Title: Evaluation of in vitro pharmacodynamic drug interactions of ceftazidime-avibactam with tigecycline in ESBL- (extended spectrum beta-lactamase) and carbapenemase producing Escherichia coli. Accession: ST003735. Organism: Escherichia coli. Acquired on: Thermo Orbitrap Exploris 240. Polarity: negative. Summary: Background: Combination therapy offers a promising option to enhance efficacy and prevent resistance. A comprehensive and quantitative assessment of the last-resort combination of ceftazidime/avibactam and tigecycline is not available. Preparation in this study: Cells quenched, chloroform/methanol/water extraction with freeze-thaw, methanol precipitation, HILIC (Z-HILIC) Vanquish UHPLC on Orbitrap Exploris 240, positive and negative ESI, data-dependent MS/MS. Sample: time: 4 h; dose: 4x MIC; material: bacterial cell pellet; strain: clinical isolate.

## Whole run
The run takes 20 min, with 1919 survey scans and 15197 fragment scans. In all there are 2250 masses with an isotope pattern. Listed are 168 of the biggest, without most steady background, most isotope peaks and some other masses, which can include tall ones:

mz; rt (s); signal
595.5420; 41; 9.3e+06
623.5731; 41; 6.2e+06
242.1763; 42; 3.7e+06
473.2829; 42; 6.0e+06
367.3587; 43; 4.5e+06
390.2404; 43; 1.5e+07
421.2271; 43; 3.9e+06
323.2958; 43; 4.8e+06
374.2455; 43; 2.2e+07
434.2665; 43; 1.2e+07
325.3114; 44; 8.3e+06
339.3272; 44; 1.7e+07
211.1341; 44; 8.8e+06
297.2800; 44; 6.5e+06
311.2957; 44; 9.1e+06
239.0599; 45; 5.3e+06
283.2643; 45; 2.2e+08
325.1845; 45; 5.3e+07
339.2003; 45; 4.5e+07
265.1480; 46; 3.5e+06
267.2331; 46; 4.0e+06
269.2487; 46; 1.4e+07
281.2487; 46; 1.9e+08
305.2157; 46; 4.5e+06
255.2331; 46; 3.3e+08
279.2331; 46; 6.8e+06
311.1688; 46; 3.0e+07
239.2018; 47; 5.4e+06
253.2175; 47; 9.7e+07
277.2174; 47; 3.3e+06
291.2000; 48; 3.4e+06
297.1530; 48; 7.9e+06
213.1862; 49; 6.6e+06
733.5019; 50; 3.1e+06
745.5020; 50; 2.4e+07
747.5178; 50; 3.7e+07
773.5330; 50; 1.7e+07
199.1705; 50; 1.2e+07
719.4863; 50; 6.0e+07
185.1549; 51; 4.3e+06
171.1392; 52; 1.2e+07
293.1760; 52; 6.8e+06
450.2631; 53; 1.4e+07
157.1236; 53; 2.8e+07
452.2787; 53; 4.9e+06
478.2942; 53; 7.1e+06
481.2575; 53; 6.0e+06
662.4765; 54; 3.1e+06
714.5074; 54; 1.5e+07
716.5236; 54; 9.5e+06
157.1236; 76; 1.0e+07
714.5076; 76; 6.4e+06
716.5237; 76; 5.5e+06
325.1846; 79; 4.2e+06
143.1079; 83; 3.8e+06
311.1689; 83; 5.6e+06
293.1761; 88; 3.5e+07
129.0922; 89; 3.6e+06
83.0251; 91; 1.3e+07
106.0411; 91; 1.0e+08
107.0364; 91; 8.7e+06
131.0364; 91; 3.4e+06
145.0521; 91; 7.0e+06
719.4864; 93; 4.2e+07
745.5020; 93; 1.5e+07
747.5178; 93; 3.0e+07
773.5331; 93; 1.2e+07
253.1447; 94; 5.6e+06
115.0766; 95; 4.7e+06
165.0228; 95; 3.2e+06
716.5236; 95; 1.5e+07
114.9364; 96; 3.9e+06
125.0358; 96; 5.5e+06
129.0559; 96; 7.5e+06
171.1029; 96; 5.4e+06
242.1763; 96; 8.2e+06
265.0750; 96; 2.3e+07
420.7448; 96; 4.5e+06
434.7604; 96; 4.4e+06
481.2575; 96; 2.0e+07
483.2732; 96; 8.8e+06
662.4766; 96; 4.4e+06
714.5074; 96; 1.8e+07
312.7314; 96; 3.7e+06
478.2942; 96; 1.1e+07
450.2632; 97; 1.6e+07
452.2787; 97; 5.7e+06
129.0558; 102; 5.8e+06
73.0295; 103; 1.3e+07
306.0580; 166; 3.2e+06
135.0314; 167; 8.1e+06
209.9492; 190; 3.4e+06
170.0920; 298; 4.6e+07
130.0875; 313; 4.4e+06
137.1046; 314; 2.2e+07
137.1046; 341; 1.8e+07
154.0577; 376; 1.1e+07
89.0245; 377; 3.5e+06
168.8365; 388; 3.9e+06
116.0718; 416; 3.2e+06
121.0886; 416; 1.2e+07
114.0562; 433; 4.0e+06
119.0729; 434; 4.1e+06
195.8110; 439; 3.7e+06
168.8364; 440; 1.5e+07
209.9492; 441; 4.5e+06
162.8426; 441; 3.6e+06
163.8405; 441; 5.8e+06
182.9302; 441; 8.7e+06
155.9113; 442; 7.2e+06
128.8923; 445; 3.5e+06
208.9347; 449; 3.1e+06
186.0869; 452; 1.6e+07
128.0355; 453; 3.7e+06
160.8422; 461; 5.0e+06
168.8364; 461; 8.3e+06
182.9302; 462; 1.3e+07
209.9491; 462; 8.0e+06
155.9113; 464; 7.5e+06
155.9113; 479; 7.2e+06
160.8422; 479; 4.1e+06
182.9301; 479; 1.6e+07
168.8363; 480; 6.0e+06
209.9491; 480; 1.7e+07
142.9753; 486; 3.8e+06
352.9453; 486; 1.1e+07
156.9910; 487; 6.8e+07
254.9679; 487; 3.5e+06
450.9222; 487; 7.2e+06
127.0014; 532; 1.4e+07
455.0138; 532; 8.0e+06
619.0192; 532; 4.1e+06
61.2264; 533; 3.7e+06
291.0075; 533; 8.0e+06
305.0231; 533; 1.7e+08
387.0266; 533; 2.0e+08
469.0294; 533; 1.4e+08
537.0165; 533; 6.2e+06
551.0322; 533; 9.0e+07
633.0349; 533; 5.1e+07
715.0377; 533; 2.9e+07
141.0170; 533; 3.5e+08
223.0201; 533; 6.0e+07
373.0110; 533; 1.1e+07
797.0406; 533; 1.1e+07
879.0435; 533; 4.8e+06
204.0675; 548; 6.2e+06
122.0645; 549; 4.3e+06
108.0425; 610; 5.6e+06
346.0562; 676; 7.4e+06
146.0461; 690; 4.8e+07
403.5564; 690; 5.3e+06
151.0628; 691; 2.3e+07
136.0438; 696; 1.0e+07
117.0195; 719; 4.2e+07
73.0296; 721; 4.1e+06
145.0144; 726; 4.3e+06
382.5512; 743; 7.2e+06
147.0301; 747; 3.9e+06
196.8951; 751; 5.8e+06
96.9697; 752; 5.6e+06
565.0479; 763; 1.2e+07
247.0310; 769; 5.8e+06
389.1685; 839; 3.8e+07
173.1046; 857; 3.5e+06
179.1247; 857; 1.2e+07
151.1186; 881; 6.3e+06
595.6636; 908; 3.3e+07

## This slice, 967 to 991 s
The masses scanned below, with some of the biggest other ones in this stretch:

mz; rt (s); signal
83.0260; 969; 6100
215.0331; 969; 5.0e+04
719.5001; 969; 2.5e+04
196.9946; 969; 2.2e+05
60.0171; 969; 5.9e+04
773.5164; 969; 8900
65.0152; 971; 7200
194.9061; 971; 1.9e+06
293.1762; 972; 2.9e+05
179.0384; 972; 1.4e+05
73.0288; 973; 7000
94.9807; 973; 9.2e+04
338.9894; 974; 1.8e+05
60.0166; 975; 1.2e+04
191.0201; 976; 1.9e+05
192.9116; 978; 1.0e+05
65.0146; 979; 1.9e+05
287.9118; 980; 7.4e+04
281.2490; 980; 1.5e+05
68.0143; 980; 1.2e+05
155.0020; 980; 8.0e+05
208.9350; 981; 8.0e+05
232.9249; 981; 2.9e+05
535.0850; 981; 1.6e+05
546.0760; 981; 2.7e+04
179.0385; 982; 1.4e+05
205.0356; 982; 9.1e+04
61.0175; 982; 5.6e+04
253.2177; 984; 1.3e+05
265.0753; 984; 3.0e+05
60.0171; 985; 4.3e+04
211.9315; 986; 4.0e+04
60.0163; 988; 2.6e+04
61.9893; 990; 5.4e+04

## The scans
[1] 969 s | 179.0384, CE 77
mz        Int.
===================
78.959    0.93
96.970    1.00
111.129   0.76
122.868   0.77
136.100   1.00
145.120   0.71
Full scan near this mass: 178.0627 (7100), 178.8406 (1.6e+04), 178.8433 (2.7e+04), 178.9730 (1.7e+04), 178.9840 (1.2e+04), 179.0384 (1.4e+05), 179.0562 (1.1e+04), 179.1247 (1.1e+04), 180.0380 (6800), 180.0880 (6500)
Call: Best ion formula, uncertain: C6H11O4S-. This scan alone may not settle the call. Much of the strong signal is not assigned to this ion.

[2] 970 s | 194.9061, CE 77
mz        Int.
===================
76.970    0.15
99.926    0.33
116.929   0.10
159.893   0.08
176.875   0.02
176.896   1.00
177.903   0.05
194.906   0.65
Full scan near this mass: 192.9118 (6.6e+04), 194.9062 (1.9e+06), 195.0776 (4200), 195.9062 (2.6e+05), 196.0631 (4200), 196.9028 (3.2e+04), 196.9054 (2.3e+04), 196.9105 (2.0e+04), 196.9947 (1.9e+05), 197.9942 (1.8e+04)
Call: Reads as inorganic or metal-containing ion.

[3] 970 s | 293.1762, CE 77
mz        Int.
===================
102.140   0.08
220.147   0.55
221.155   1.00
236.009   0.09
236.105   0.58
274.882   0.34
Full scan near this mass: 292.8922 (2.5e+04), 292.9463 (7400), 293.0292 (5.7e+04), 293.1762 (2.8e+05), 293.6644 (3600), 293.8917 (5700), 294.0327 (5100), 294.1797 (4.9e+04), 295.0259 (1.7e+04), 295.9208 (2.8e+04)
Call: Candidate ion formulas, none certain: C17H25O4-, score 0.85.

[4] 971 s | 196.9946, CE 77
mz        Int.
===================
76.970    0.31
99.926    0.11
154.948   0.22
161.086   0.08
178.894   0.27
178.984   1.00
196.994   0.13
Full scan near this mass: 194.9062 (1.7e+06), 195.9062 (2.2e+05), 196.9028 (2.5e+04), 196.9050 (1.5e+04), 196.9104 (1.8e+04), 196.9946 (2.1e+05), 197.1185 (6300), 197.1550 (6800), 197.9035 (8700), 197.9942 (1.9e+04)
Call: Reads as inorganic or metal-containing ion.

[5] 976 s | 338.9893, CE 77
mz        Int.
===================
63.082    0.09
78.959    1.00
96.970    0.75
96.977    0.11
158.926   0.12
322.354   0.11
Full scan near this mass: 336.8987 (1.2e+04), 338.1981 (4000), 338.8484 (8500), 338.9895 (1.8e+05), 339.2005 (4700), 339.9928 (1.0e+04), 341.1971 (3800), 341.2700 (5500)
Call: Likely formula C6H14O12P2 ([M-H]-, ion C6H13O12P2-). Likely class: Organooxygen compounds.
Fragment ions:
  96.970 H2O4P-
  78.959 O3P-

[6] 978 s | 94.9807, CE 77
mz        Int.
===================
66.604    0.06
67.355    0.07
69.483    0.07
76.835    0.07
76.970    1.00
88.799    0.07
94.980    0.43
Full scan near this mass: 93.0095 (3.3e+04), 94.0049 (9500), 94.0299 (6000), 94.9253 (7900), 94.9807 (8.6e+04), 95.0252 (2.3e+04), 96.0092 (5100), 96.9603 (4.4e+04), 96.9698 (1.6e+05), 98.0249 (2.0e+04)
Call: The ion is CH3O3S-. This scan alone may not settle the call.
Fragment ions:
  94.980 precursor
  76.970 CHO2S- (loss of H2O)
Structure candidates for CH4O3S [M-H]-, most likely first:
  26% Methanesulfonic acid, CS(=O)(=O)O
  4% C=S(=O)(O)O
  70% none of these

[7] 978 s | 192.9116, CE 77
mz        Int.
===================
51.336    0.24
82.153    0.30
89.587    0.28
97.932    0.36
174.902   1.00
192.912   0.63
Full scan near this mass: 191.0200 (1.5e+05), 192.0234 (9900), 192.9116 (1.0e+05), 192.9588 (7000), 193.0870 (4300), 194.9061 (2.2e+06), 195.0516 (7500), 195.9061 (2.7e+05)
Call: Reads as inorganic or metal-containing ion. This scan alone may not settle the call.

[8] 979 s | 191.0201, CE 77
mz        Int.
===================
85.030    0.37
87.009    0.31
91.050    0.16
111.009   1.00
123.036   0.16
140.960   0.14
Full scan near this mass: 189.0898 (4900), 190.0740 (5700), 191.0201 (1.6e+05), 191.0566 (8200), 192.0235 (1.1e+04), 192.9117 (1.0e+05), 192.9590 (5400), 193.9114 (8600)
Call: [M-H]- of C6H8O7; best candidate, uncertain: Citric acid, O=C(O)CC(O)(CC(=O)O)C(=O)O. Likely class: Carboxylic acids and derivatives.
Fragment ions:
  111.009 C5H3O3- (loss of CH4O4)
  87.009 C3H3O3-
  85.030 C4H5O2-
Structure candidates for C6H8O7 [M-H]-, most likely first:
  52% Citric acid, O=C(O)CC(O)(CC(=O)O)C(=O)O
  48% none of these

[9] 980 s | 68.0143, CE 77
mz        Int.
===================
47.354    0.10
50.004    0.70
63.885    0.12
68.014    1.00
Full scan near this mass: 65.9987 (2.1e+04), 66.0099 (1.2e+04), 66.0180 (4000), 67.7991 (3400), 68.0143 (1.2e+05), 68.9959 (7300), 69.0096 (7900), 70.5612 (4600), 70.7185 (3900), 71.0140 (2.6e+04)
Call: Likely formula C3H3NO ([M-H]-, ion C3H2NO-). This scan alone may not settle the call.
Fragment ions:
  68.014 precursor
  50.004 C3N- (loss of H2O)

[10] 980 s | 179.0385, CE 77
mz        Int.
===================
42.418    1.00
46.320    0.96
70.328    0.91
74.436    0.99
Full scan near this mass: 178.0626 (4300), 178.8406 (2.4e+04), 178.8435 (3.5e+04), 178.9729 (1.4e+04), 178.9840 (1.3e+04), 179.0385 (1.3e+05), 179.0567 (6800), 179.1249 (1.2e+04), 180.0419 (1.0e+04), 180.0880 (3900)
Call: Best ion formula, uncertain: C6H11O4S-. This scan alone may not settle the call. Much of the strong signal is not assigned to this ion.

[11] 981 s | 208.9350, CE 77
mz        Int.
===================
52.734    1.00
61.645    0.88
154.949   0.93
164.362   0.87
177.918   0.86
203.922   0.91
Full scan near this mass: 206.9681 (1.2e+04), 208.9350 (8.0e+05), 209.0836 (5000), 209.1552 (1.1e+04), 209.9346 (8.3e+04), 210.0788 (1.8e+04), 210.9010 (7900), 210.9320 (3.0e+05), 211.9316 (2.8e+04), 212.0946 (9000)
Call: Best ion formula, uncertain: C2H6ClO5S2-. This ion alone may not settle the call. Much of the strong signal is not assigned to this ion.

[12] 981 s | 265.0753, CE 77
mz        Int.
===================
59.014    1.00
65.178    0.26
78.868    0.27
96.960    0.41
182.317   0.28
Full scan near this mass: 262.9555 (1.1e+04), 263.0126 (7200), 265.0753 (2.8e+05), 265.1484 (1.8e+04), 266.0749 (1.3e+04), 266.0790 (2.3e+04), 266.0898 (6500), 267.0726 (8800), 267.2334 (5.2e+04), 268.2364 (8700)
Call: Best ion formula, uncertain: C10H17O6S-. This scan alone may not settle the call.
Fragment ions:
  96.960 HO4S-
  59.014 C2H3O2-

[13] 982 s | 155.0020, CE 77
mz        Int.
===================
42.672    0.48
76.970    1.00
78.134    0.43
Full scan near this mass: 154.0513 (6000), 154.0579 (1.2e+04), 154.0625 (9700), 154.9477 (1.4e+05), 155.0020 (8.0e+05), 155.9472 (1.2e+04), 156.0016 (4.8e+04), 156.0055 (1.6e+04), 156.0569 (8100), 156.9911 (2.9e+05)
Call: The ion is C3H7O5S-. This scan alone may not settle the call.
Fragment ions:
  76.970 CHO2S- (loss of C2H6O3)

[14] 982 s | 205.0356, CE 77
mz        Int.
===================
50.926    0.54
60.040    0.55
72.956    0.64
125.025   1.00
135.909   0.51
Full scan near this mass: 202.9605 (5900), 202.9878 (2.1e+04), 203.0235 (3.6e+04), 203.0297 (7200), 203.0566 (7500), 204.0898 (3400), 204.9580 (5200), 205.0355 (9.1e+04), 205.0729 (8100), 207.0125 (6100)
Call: Likely formula C7H10O7 ([M-H]-, ion C7H9O7-). Much of the strong signal is not assigned to this ion.

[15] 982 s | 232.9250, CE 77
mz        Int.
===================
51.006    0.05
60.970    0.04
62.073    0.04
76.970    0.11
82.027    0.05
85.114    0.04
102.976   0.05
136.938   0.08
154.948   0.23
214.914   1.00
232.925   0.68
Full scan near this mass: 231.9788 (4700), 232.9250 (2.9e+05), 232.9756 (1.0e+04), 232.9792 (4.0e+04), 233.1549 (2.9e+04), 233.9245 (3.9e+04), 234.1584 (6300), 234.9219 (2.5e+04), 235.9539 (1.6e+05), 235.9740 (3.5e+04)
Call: Reads as inorganic or metal-containing ion.

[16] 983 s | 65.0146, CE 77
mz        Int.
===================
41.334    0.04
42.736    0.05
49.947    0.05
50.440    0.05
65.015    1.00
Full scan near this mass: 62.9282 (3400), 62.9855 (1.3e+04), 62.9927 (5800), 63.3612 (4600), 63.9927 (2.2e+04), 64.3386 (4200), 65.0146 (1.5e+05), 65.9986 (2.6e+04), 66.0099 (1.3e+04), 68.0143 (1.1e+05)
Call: The ion is C3HN2-. This scan alone may not settle the call.

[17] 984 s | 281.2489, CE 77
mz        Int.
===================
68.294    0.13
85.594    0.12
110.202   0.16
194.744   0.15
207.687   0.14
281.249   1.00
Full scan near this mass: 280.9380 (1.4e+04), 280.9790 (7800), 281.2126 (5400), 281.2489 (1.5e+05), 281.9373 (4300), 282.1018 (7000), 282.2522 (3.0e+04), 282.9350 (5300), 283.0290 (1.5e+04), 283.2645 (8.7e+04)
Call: The ion is C18H33O2-. This scan alone may not settle the call.

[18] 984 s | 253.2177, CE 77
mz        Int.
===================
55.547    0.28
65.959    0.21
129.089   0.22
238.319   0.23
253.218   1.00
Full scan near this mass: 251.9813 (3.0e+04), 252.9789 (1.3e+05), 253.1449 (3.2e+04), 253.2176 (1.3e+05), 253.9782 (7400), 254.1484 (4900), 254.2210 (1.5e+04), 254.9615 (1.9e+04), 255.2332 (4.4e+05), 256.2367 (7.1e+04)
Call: The ion is C16H29O2-. This scan alone may not settle the call. The spectrum may be mixed.

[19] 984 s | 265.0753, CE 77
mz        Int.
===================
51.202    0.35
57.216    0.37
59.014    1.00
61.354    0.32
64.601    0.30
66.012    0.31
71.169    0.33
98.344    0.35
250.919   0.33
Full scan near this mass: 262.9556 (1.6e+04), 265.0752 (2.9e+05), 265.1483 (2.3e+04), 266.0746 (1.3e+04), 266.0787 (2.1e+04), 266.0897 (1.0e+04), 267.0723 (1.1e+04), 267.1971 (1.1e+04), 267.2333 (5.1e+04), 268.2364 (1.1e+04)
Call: Best ion formula, uncertain: C10H17O6S-. This scan alone may not settle the call. Much of the strong signal is not assigned to this ion.

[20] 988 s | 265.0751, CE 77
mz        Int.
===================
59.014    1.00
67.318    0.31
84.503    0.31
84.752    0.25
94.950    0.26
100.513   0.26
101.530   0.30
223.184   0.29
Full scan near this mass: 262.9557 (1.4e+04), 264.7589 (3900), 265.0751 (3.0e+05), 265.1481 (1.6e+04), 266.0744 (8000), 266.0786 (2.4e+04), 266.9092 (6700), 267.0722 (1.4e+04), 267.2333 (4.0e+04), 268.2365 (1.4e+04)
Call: Best ion formula, uncertain: C10H17O6S-. Much of the strong signal is not assigned to this ion.

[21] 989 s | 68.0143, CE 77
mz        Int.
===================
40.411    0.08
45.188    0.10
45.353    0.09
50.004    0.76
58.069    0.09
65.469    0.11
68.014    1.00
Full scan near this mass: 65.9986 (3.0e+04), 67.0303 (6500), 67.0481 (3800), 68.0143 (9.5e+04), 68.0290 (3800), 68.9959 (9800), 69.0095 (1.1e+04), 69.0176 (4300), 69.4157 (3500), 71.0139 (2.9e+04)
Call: Likely formula C3H3NO ([M-H]-, ion C3H2NO-). This scan alone may not settle the call.
Fragment ions:
  68.014 precursor
  50.004 C3N- (loss of H2O)
Structure candidates for C3H3NO [M-H]-, most likely first:
  4% 2-aminocycloprop-2-en-1-one, Nc1cc1=O
  4% Propiolamide, C#CC(N)=O
  3% Acetyl cyanide, CC(=O)C#N
  89% none of these

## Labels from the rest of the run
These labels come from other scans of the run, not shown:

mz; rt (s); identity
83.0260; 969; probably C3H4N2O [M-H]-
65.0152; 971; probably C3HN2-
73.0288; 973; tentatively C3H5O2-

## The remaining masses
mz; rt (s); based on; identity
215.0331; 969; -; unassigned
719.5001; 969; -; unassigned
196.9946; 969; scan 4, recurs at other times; probably an inorganic or metal-containing ion (perhaps background, or a peak's tail)
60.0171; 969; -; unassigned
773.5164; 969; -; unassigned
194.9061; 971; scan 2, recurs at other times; probably an inorganic or metal-containing ion (perhaps background, or a peak's tail)
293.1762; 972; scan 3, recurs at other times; unassigned (perhaps background, or a peak's tail)
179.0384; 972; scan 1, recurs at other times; tentatively C6H11O4S- (the spectrum may be mixed) (perhaps background, or a peak's tail)
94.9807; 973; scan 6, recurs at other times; probably CH3O3S- (perhaps background, or a peak's tail)
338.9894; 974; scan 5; probably C6H14O12P2 [M-H]-
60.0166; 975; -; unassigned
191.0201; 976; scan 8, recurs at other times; tentatively Citric acid, C6H8O7 [M-H]- (perhaps background, or a peak's tail)
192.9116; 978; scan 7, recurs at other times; probably an inorganic or metal-containing ion (perhaps background, or a peak's tail)
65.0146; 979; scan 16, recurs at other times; probably C3HN2- (perhaps background, or a peak's tail)
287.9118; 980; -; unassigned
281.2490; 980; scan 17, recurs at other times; probably C18H33O2- (perhaps background, or a peak's tail)
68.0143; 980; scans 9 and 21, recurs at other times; probably C3H3NO [M-H]- (perhaps background, or a peak's tail)
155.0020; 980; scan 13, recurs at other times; probably C3H7O5S- (perhaps background, or a peak's tail)
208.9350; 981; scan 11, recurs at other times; tentatively C2H6ClO5S2- (the spectrum may be mixed) (perhaps background, or a peak's tail)
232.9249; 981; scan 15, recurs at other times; probably an inorganic or metal-containing ion (perhaps background, or a peak's tail)
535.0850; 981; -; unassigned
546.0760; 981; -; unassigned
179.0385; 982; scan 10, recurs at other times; tentatively C6H11O4S- (the spectrum may be mixed) (perhaps background, or a peak's tail)
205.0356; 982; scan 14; probably C7H10O7 [M-H]- (the spectrum may be mixed)
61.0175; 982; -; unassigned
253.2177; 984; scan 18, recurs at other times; probably C16H29O2- (the spectrum may be mixed) (perhaps background, or a peak's tail)
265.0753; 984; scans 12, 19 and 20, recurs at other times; tentatively C10H17O6S- (perhaps background, or a peak's tail)
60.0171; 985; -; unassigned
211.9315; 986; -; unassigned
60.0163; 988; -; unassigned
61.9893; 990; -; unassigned